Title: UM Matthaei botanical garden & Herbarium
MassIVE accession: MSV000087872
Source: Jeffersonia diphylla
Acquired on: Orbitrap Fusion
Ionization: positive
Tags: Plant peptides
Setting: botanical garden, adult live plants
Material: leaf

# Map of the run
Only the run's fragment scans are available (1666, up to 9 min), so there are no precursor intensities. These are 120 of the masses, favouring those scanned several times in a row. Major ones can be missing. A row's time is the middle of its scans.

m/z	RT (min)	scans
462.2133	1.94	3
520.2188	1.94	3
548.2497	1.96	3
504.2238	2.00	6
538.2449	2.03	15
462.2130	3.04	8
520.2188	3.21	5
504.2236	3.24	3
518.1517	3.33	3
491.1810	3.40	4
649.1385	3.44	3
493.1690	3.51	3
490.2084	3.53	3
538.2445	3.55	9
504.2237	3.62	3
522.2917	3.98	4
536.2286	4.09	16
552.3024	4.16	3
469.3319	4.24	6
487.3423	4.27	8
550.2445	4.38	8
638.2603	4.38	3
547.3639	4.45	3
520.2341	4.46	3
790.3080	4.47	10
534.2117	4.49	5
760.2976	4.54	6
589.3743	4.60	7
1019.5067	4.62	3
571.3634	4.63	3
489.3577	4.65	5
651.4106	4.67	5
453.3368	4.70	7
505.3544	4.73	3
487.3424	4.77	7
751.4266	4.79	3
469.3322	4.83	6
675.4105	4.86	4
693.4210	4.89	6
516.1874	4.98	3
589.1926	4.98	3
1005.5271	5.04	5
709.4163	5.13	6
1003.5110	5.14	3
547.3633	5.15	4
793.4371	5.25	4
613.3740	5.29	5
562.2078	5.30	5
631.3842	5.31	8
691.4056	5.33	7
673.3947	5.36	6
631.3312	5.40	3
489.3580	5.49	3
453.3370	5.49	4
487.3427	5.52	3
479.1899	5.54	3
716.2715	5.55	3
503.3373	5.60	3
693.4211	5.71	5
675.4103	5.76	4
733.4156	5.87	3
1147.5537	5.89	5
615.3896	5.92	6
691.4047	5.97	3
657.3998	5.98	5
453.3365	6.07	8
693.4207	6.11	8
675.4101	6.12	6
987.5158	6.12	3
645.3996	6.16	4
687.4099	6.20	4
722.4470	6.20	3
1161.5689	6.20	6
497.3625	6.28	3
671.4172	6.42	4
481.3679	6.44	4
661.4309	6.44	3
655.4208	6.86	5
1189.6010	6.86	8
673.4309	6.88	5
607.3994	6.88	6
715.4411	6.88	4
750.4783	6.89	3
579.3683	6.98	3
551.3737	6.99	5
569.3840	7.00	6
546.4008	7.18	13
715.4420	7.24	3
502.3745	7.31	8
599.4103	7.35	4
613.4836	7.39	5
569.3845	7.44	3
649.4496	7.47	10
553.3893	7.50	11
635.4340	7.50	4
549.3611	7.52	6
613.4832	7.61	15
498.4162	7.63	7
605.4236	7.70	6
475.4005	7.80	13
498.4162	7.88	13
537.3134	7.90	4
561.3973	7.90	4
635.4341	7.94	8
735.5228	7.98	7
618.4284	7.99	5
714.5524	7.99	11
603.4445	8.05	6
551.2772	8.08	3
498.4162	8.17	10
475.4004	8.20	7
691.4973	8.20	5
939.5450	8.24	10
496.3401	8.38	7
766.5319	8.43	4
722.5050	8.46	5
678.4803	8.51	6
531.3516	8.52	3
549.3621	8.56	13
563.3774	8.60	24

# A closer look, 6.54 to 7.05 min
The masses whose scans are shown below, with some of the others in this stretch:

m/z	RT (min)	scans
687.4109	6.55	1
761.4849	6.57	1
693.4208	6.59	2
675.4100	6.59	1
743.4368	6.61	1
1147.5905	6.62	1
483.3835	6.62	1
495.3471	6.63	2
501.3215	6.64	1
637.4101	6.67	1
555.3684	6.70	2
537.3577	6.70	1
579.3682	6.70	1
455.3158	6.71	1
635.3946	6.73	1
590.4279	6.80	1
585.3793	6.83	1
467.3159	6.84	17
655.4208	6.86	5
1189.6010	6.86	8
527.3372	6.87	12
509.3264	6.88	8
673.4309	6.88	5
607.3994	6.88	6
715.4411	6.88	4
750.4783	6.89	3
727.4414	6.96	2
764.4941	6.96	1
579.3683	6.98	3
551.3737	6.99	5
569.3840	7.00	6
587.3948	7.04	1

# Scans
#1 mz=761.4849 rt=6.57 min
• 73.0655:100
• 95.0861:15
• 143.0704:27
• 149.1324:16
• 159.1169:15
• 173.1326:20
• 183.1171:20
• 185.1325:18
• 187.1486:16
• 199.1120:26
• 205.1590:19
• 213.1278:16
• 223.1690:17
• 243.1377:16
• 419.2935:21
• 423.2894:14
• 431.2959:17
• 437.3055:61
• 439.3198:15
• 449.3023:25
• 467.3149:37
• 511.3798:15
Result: Small ions: 143.0704 C7H11O3+, 95.0861 C7H11+, 73.0655 C4H9O+.

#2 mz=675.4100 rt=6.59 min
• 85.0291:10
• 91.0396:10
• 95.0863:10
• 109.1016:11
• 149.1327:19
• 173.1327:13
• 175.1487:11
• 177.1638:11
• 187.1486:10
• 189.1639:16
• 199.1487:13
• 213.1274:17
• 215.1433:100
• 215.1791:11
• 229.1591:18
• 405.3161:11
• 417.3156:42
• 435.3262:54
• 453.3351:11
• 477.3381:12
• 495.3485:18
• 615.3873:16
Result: The ion is C38H59O10+. Confidence 1.00.
Fragment ions: m/z 615.3873 C36H55O8+ (loss of C2H4O2); m/z 495.3485 C32H47O4+; m/z 477.3381 C32H45O3+; m/z 453.3351 C30H45O3+; m/z 435.3262 C30H43O2+; m/z 417.3156 C30H41O+; m/z 405.3161 C29H41O+; m/z 229.1591 C16H21O+; m/z 215.1791 C16H23+; m/z 215.1433 C15H19O+; m/z 213.1274 C15H17O+; m/z 199.1487 C15H19+; m/z 177.1638 C13H21+; m/z 175.1487 C13H19+; m/z 109.1016 C8H13+; m/z 95.0863 C7H11+; m/z 91.0396 C3H7O3+; m/z 85.0291 C4H5O2+

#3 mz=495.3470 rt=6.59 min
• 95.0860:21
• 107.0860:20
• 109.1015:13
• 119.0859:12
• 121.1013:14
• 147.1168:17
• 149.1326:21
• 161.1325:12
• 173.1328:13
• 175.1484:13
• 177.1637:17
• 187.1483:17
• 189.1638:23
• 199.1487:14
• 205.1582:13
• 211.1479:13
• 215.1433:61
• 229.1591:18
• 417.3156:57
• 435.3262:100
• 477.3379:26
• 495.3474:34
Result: Level 3: related to the [M+H]+ ion of 2a-Acetoxy-3,22-stictandione, CC(=O)OC1CC2(C)C(CCC3(C)C2CCC2C4(C)CCC(C)(C)C(=O)C4CCC23C)C(C)(C)C1=O, with -H4 (-4.0313 Da). 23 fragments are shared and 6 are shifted. So [M+H]+ of C32H46O4. Treat the relationship as a lead only.
Fragment ions: m/z 495.3474 precursor; m/z 435.3262 C30H43O2+ (loss of C2H4O2); m/z 417.3156 C30H41O+ (loss of C2H6O3); m/z 229.1591 C16H21O+; m/z 215.1433 C15H19O+; m/z 211.1479 C16H19+; m/z 199.1487 C15H19+; m/z 177.1637 C13H21+; m/z 175.1484 C13H19+; m/z 119.0859 C9H11+; m/z 109.1015 C8H13+; m/z 107.0860 C8H11+; m/z 95.0860 C7H11+

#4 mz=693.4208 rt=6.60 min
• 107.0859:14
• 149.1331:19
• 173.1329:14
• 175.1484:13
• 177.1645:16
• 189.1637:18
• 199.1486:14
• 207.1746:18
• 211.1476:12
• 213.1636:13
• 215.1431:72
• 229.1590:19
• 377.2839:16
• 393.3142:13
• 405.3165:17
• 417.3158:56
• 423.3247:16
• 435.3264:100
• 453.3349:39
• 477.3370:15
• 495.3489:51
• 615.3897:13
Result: Likely formula C38H60O11 ([M+H]+, ion C38H61O11+). Confidence 0.70.
Fragment ions: m/z 615.3897 C36H55O8+ (loss of C2H6O3); m/z 495.3489 C32H47O4+; m/z 453.3349 C30H45O3+; m/z 435.3264 C30H43O2+; m/z 423.3247 C29H43O2+; m/z 405.3165 C29H41O+; m/z 393.3142 C28H41O+; m/z 377.2839 C27H37O+; m/z 229.1590 C16H21O+; m/z 215.1431 C15H19O+; m/z 213.1636 C16H21+; m/z 211.1476 C16H19+; m/z 207.1746 C14H23O+; m/z 199.1486 C15H19+; m/z 177.1645 C13H21+; m/z 175.1484 C13H19+; m/z 107.0859 C8H11+

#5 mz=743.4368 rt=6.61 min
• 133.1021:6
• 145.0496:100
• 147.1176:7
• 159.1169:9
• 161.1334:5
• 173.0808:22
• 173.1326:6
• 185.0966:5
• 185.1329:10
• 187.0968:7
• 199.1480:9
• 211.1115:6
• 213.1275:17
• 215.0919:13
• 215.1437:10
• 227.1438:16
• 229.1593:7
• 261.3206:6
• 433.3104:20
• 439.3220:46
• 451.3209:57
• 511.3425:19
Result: Ion formula probably C42H63O11+. Confidence 0.54.
Fragment ions: m/z 511.3425 C32H47O5+; m/z 451.3209 C30H43O3+; m/z 439.3220 C29H43O3+; m/z 433.3104 C30H41O2+; m/z 229.1593 C16H21O+; m/z 227.1438 C16H19O+; m/z 215.1437 C15H19O+; m/z 215.0919 C10H15O5+; m/z 213.1275 C15H17O+; m/z 211.1115 C15H15O+; m/z 199.1480 C15H19+; m/z 187.0968 C9H15O4+; m/z 185.1329 C14H17+; m/z 185.0966 C13H13O+; m/z 173.0808 C8H13O4+; m/z 145.0496 C6H9O4+

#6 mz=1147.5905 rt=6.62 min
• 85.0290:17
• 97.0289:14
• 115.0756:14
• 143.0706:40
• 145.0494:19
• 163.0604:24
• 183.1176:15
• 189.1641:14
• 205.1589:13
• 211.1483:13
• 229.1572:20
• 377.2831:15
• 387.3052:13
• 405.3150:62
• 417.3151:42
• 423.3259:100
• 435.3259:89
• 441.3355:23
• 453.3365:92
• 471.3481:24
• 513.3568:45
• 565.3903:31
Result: Ion formula probably C56H91O24+. Confidence 0.88. Likely class: Prenol lipids.
Fragment ions: m/z 513.3568 C32H49O5+; m/z 471.3481 C30H47O4+; m/z 453.3365 C30H45O3+; m/z 441.3355 C29H45O3+; m/z 435.3259 C30H43O2+; m/z 423.3259 C29H43O2+; m/z 417.3151 C30H41O+; m/z 405.3150 C29H41O+; m/z 387.3052 C29H39+; m/z 377.2831 C27H37O+; m/z 211.1483 C16H19+; m/z 183.1176 C14H15+; m/z 163.0604 C6H11O5+; m/z 145.0494 C6H9O4+; m/z 143.0706 C7H11O3+; m/z 115.0756 C6H11O2+; m/z 97.0289 C5H5O2+; m/z 85.0290 C4H5O2+

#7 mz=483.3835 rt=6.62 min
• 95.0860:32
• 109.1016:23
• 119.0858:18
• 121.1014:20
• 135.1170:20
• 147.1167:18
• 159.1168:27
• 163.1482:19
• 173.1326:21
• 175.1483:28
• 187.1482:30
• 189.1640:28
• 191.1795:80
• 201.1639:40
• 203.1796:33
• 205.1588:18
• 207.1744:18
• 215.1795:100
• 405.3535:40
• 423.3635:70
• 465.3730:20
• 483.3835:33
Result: Likely formula C32H50O3 ([M+H]+, ion C32H51O3+). Confidence 0.78.
Fragment ions: m/z 483.3835 precursor; m/z 465.3730 C32H49O2+ (loss of H2O); m/z 423.3635 C30H47O+ (loss of C2H4O2); m/z 405.3535 C30H45+ (loss of C2H6O3); m/z 215.1795 C16H23+; m/z 207.1744 C14H23O+; m/z 203.1796 C15H23+; m/z 191.1795 C14H23+; m/z 175.1483 C13H19+; m/z 163.1482 C12H19+; m/z 135.1170 C10H15+; m/z 119.0858 C9H11+; m/z 109.1016 C8H13+; m/z 95.0860 C7H11+

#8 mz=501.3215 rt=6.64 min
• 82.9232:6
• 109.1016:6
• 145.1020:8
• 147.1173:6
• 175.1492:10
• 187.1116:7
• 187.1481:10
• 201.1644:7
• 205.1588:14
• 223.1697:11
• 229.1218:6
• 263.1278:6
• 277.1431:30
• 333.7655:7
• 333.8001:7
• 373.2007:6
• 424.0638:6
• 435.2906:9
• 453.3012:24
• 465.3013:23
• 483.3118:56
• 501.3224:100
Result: The ion is C30H45O6+. Confidence 0.99.
Fragment ions: m/z 501.3224 precursor; m/z 483.3118 C30H43O5+ (loss of H2O); m/z 465.3013 C30H41O4+ (loss of 2 H2O); m/z 453.3012 C29H41O4+ (loss of CH4O2); m/z 435.2906 C29H39O3+; m/z 373.2007 C22H29O5+; m/z 277.1431 C16H21O4+; m/z 263.1278 C15H19O4+; m/z 229.1218 C15H17O2+; m/z 223.1697 C14H23O2+; m/z 187.1116 C13H15O+; m/z 175.1492 C13H19+; m/z 145.1020 C11H13+; m/z 109.1016 C8H13+

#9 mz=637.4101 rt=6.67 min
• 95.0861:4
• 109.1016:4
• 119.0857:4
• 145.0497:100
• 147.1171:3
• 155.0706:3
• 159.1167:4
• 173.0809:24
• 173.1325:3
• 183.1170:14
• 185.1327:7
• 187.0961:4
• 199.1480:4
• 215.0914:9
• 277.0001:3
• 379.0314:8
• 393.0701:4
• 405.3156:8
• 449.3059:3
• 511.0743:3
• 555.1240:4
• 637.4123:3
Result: Formula candidates: C39H57O7+, score 0.52. The first would be C39H56O7 as [M+H]+. If C39H57O7+: assigned ions: 405.3156 C29H41O+, 215.0914 C10H15O5+, 185.1327 C14H17+, 183.1170 C14H15+, 173.0809 C8H13O4+, 145.0497 C6H9O4+, 95.0861 C7H11+.

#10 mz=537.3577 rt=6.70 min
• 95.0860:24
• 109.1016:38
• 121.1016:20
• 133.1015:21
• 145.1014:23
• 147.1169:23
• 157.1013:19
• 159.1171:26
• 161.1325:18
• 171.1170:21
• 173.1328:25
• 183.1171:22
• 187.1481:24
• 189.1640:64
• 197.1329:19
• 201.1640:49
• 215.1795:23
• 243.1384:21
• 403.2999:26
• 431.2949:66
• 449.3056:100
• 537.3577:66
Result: Ion formula probably C34H49O5+. Confidence 0.82.
Fragment ions: m/z 537.3577 precursor; m/z 449.3056 C30H41O3+ (loss of C4H8O2); m/z 431.2949 C30H39O2+; m/z 403.2999 C29H39O+; m/z 243.1384 C16H19O2+; m/z 215.1795 C16H23+; m/z 197.1329 C15H17+; m/z 183.1171 C14H15+; m/z 171.1170 C13H15+; m/z 157.1013 C12H13+; m/z 145.1014 C11H13+; m/z 109.1016 C8H13+; m/z 95.0860 C7H11+

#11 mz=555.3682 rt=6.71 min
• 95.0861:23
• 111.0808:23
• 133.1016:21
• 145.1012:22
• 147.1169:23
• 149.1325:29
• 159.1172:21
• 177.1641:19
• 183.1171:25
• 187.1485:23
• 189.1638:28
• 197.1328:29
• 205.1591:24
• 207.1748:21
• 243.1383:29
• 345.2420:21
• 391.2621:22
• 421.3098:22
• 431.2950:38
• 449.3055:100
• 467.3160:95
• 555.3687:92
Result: The ion is C34H51O6+. Confidence 0.99.
Fragment ions: m/z 555.3687 precursor; m/z 467.3160 C30H43O4+ (loss of C4H8O2); m/z 449.3055 C30H41O3+; m/z 421.3098 C29H41O2+; m/z 391.2621 C27H35O2+; m/z 345.2420 C22H33O3+; m/z 243.1383 C16H19O2+; m/z 207.1748 C14H23O+; m/z 197.1328 C15H17+; m/z 183.1171 C14H15+; m/z 177.1641 C13H21+; m/z 145.1012 C11H13+; m/z 111.0808 C7H11O+; m/z 95.0861 C7H11+

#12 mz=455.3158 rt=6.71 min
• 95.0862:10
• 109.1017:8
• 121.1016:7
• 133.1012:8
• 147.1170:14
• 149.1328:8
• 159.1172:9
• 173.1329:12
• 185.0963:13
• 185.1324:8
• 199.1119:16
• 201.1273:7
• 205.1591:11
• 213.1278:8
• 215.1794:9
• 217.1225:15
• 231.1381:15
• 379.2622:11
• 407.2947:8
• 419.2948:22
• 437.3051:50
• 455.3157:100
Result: The ion is C29H43O4+. Confidence 1.00.
Fragment ions: m/z 455.3157 precursor; m/z 437.3051 C29H41O3+ (loss of H2O); m/z 419.2948 C29H39O2+ (loss of 2 H2O); m/z 407.2947 C28H39O2+ (loss of CH4O2); m/z 379.2622 C26H35O2+ (loss of C3H8O2); m/z 231.1381 C15H19O2+; m/z 217.1225 C14H17O2+; m/z 215.1794 C16H23+; m/z 213.1278 C15H17O+; m/z 201.1273 C14H17O+; m/z 199.1119 C14H15O+; m/z 185.1324 C14H17+; m/z 185.0963 C13H13O+; m/z 109.1017 C8H13+; m/z 95.0862 C7H11+

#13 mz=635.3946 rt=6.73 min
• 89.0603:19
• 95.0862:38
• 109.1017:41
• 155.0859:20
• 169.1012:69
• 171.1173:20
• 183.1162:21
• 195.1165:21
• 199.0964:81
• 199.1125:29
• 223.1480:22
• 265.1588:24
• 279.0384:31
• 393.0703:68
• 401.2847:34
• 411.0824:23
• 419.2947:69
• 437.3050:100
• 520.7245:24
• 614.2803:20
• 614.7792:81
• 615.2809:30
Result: Ion formula probably C39H55O7+. Confidence 0.57.
Fragment ions: m/z 437.3050 C29H41O3+; m/z 419.2947 C29H39O2+; m/z 401.2847 C29H37O+; m/z 265.1588 C19H21O+; m/z 223.1480 C17H19+; m/z 199.1125 C14H15O+; m/z 199.0964 C10H15O4+; m/z 195.1165 C15H15+; m/z 183.1162 C14H15+; m/z 171.1173 C13H15+; m/z 169.1012 C13H13+; m/z 155.0859 C12H11+; m/z 109.1017 C8H13+; m/z 95.0862 C7H11+

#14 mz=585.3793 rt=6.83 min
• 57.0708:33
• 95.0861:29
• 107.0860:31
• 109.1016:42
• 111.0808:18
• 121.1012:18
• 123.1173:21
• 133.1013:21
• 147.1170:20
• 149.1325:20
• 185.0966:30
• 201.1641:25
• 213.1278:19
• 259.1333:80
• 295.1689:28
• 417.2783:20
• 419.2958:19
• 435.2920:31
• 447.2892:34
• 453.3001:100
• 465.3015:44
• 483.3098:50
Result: Ion formula probably C35H53O7+. Confidence 0.81.
Fragment ions: m/z 483.3098 C30H43O5+; m/z 465.3015 C30H41O4+; m/z 453.3001 C29H41O4+; m/z 435.2920 C29H39O3+; m/z 419.2958 C29H39O2+; m/z 295.1689 C20H23O2+; m/z 259.1333 C16H19O3+; m/z 213.1278 C15H17O+; m/z 185.0966 C13H13O+; m/z 123.1173 C9H15+; m/z 111.0808 C7H11O+; m/z 109.1016 C8H13+; m/z 107.0860 C8H11+; m/z 95.0861 C7H11+; m/z 57.0708 C4H9+

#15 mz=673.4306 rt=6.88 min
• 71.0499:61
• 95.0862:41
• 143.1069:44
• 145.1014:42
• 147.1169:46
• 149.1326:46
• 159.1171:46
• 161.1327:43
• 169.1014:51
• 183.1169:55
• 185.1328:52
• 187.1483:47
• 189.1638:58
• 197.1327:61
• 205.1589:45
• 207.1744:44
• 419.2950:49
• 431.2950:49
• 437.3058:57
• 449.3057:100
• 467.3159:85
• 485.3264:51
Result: The ion is C39H61O9+. Confidence 0.92.
Fragment ions: m/z 485.3264 C30H45O5+; m/z 467.3159 C30H43O4+; m/z 449.3057 C30H41O3+; m/z 437.3058 C29H41O3+; m/z 419.2950 C29H39O2+; m/z 207.1744 C14H23O+; m/z 197.1327 C15H17+; m/z 185.1328 C14H17+; m/z 183.1169 C14H15+; m/z 169.1014 C13H13+; m/z 145.1014 C11H13+; m/z 143.1069 C8H15O2+; m/z 95.0862 C7H11+; m/z 71.0499 C4H7O+

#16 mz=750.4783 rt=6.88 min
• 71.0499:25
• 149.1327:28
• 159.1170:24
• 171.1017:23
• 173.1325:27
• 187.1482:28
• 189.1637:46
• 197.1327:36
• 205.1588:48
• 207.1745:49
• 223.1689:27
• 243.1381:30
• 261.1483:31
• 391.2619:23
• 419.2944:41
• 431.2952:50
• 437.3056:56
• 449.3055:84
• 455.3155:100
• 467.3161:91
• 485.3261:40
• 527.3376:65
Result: Likely formula C41H64O11 ([M+NH4]+, ion C41H68NO11+). Confidence 0.99.
Fragment ions: m/z 527.3376 C32H47O6+; m/z 485.3261 C30H45O5+; m/z 467.3161 C30H43O4+; m/z 455.3155 C29H43O4+; m/z 437.3056 C29H41O3+; m/z 391.2619 C27H35O2+; m/z 261.1483 C16H21O3+; m/z 243.1381 C16H19O2+; m/z 223.1689 C14H23O2+; m/z 207.1745 C14H23O+; m/z 197.1327 C15H17+; m/z 171.1017 C9H15O3+; m/z 71.0499 C4H7O+

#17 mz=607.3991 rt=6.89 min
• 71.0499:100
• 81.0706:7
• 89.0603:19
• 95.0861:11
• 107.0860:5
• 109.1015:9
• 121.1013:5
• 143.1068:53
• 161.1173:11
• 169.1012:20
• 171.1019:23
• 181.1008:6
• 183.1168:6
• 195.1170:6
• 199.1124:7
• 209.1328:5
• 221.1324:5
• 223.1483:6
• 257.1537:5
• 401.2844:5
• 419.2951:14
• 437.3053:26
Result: Ion formula probably C38H55O6+. Confidence 0.64.
Fragment ions: m/z 437.3053 C29H41O3+; m/z 419.2951 C29H39O2+; m/z 401.2844 C29H37O+; m/z 257.1537 C17H21O2+; m/z 223.1483 C17H19+; m/z 221.1324 C17H17+; m/z 209.1328 C16H17+; m/z 199.1124 C14H15O+; m/z 195.1170 C15H15+; m/z 183.1168 C14H15+; m/z 181.1008 C14H13+; m/z 171.1019 C9H15O3+; m/z 169.1012 C13H13+; m/z 143.1068 C8H15O2+; m/z 109.1015 C8H13+; m/z 107.0860 C8H11+; m/z 95.0861 C7H11+; m/z 81.0706 C6H9+; m/z 71.0499 C4H7O+

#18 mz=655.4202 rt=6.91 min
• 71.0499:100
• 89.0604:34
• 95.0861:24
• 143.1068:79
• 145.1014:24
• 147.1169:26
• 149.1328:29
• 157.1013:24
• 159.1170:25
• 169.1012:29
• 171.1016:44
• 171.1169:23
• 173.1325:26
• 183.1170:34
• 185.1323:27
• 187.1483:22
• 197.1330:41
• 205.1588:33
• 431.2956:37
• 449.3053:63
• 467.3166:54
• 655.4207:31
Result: Ion formula probably C39H59O8+. Another ion of the same compound would help confirm this. Confidence 0.89.
Fragment ions: m/z 655.4207 precursor; m/z 467.3166 C30H43O4+; m/z 449.3053 C30H41O3+; m/z 431.2956 C30H39O2+; m/z 197.1330 C15H17+; m/z 185.1323 C14H17+; m/z 183.1170 C14H15+; m/z 171.1169 C13H15+; m/z 171.1016 C9H15O3+; m/z 169.1012 C13H13+; m/z 157.1013 C12H13+; m/z 145.1014 C11H13+; m/z 143.1068 C8H15O2+; m/z 95.0861 C7H11+; m/z 71.0499 C4H7O+

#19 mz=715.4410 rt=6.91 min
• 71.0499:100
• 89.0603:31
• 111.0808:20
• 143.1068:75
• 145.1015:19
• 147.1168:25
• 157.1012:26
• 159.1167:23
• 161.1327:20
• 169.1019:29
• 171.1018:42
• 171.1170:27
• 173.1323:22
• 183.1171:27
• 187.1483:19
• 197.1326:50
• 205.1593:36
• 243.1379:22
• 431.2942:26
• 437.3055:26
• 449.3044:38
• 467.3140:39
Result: Elutes with scan 16, and together they fit one molecule, C41H64O11, as [M+NH4]+ there and [M+H-H2O]+ here. The ion is then C41H63O10+.
Fragment ions: m/z 467.3140 C30H43O4+; m/z 449.3044 C30H41O3+; m/z 437.3055 C29H41O3+; m/z 431.2942 C30H39O2+; m/z 243.1379 C16H19O2+; m/z 197.1326 C15H17+; m/z 183.1171 C14H15+; m/z 171.1170 C13H15+; m/z 171.1018 C9H15O3+; m/z 169.1019 C13H13+; m/z 157.1012 C12H13+; m/z 145.1015 C11H13+; m/z 143.1068 C8H15O2+; m/z 111.0808 C7H11O+; m/z 71.0499 C4H7O+

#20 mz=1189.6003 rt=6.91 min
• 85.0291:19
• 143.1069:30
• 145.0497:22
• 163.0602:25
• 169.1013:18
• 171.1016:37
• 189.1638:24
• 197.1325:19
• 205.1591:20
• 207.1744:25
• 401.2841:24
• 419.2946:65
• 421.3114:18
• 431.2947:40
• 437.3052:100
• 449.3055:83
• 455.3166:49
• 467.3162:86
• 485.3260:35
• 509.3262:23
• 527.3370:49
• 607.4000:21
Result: The ion is C58H93O25+. Confidence 0.99.
Fragment ions: m/z 509.3262 C32H45O5+; m/z 485.3260 C30H45O5+; m/z 467.3162 C30H43O4+; m/z 455.3166 C29H43O4+; m/z 449.3055 C30H41O3+; m/z 437.3052 C29H41O3+; m/z 431.2947 C30H39O2+; m/z 421.3114 C29H41O2+; m/z 419.2946 C29H39O2+; m/z 401.2841 C29H37O+; m/z 207.1744 C14H23O+; m/z 197.1325 C15H17+; m/z 171.1016 C9H15O3+; m/z 169.1013 C13H13+; m/z 163.0602 C6H11O5+; m/z 145.0497 C6H9O4+; m/z 143.1069 C8H15O2+; m/z 85.0291 C4H5O2+

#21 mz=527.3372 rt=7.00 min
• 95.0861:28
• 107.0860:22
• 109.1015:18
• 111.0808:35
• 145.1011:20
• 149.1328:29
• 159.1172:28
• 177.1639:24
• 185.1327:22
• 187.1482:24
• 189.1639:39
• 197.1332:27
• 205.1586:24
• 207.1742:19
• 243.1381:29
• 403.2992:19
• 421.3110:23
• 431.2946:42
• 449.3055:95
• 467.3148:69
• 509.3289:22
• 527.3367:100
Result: The ion is C32H47O6+. Confidence 0.99.
Fragment ions: m/z 527.3367 precursor; m/z 509.3289 C32H45O5+ (loss of H2O); m/z 467.3148 C30H43O4+ (loss of C2H4O2); m/z 449.3055 C30H41O3+ (loss of C2H6O3); m/z 431.2946 C30H39O2+; m/z 421.3110 C29H41O2+; m/z 403.2992 C29H39O+; m/z 243.1381 C16H19O2+; m/z 207.1742 C14H23O+; m/z 197.1332 C15H17+; m/z 185.1327 C14H17+; m/z 177.1639 C13H21+; m/z 145.1011 C11H13+; m/z 111.0808 C7H11O+; m/z 109.1015 C8H13+; m/z 107.0860 C8H11+; m/z 95.0861 C7H11+

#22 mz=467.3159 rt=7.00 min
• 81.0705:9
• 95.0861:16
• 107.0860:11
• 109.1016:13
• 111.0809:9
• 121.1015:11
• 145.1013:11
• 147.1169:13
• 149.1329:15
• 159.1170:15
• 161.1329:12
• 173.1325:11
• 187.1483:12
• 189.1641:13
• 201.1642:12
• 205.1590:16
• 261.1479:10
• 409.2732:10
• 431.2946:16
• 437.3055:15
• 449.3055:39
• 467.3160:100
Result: The ion is C30H43O4+. Confidence 1.00.
Fragment ions: m/z 467.3160 precursor; m/z 449.3055 C30H41O3+ (loss of H2O); m/z 437.3055 C29H41O3+ (loss of CH2O); m/z 431.2946 C30H39O2+ (loss of 2 H2O); m/z 409.2732 C27H37O3+ (loss of C3H6O); m/z 261.1479 C16H21O3+; m/z 145.1013 C11H13+; m/z 111.0809 C7H11O+; m/z 109.1016 C8H13+; m/z 107.0860 C8H11+; m/z 95.0861 C7H11+; m/z 81.0705 C6H9+

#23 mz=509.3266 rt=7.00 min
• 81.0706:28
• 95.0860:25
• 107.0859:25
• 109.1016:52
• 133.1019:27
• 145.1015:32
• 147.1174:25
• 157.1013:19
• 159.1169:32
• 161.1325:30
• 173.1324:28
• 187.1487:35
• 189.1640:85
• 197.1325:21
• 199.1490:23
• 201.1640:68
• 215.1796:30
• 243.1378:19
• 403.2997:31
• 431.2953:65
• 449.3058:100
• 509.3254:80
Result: Ion formula probably C32H45O5+. Confidence 0.82.
Fragment ions: m/z 509.3254 precursor; m/z 449.3058 C30H41O3+ (loss of C2H4O2); m/z 431.2953 C30H39O2+ (loss of C2H6O3); m/z 403.2997 C29H39O+; m/z 243.1378 C16H19O2+; m/z 215.1796 C16H23+; m/z 199.1490 C15H19+; m/z 197.1325 C15H17+; m/z 157.1013 C12H13+; m/z 145.1015 C11H13+; m/z 109.1016 C8H13+; m/z 107.0859 C8H11+; m/z 95.0860 C7H11+; m/z 81.0706 C6H9+

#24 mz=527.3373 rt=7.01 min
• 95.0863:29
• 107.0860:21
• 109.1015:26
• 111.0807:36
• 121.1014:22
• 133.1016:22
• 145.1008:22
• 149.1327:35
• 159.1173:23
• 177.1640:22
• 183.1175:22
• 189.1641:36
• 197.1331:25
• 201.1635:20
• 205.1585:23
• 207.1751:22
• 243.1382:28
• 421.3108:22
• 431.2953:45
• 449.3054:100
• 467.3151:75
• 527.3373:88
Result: The ion is C32H47O6+. Confidence 0.99.
Fragment ions: m/z 527.3373 precursor; m/z 467.3151 C30H43O4+ (loss of C2H4O2); m/z 449.3054 C30H41O3+ (loss of C2H6O3); m/z 431.2953 C30H39O2+; m/z 421.3108 C29H41O2+; m/z 243.1382 C16H19O2+; m/z 207.1751 C14H23O+; m/z 197.1331 C15H17+; m/z 183.1175 C14H15+; m/z 177.1640 C13H21+; m/z 145.1008 C11H13+; m/z 111.0807 C7H11O+; m/z 109.1015 C8H13+; m/z 107.0860 C8H11+; m/z 95.0863 C7H11+

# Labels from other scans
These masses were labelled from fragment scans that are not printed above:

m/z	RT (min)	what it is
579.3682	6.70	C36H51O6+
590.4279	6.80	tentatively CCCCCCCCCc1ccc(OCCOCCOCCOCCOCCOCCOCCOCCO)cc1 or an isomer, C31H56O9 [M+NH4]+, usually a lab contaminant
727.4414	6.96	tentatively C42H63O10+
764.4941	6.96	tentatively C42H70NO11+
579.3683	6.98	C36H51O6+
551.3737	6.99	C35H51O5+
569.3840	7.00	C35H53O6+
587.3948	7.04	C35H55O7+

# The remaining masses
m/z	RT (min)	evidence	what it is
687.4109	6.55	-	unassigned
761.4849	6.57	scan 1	unassigned
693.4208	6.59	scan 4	probably C38H60O11 [M+H]+
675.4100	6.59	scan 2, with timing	probably [M+H-H2O]+ of the molecule that gives 693.4208 (C38H60O11)
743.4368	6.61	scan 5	tentatively C42H63O11+
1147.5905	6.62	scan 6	tentatively C56H91O24+
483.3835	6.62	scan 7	probably C32H50O3 [M+H]+
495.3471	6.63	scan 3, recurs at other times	probably C32H46O4 [M+H]+ (perhaps background, or a peak's tail)
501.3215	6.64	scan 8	C30H45O6+
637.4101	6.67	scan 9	unassigned
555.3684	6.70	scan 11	C34H51O6+
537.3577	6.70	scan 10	tentatively C34H49O5+
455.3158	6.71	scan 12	C29H43O4+
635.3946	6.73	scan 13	tentatively C39H55O7+
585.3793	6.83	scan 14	tentatively C35H53O7+
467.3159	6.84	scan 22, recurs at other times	C30H43O4+ (perhaps background, or a peak's tail)
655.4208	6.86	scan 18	tentatively C39H59O8+
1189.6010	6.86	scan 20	C58H93O25+
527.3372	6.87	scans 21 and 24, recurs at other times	C32H47O6+ (perhaps background, or a peak's tail)
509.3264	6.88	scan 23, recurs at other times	tentatively C32H45O5+ (perhaps background, or a peak's tail)
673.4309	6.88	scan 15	C39H61O9+
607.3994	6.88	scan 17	tentatively C38H55O6+
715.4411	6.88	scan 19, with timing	probably [M+H-H2O]+ of the molecule that gives 750.4783 (C41H64O11)
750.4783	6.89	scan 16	probably C41H64O11 [M+NH4]+

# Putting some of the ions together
- At 6.59 min, 2 masses probably come from one molecule, C38H60O11: 693.4208 [M+H]+ and 675.4100 [M+H-H2O]+.
- At 6.89 min, 2 masses probably come from one molecule, C41H64O11: 750.4783 [M+NH4]+ and 715.4411 [M+H-H2O]+.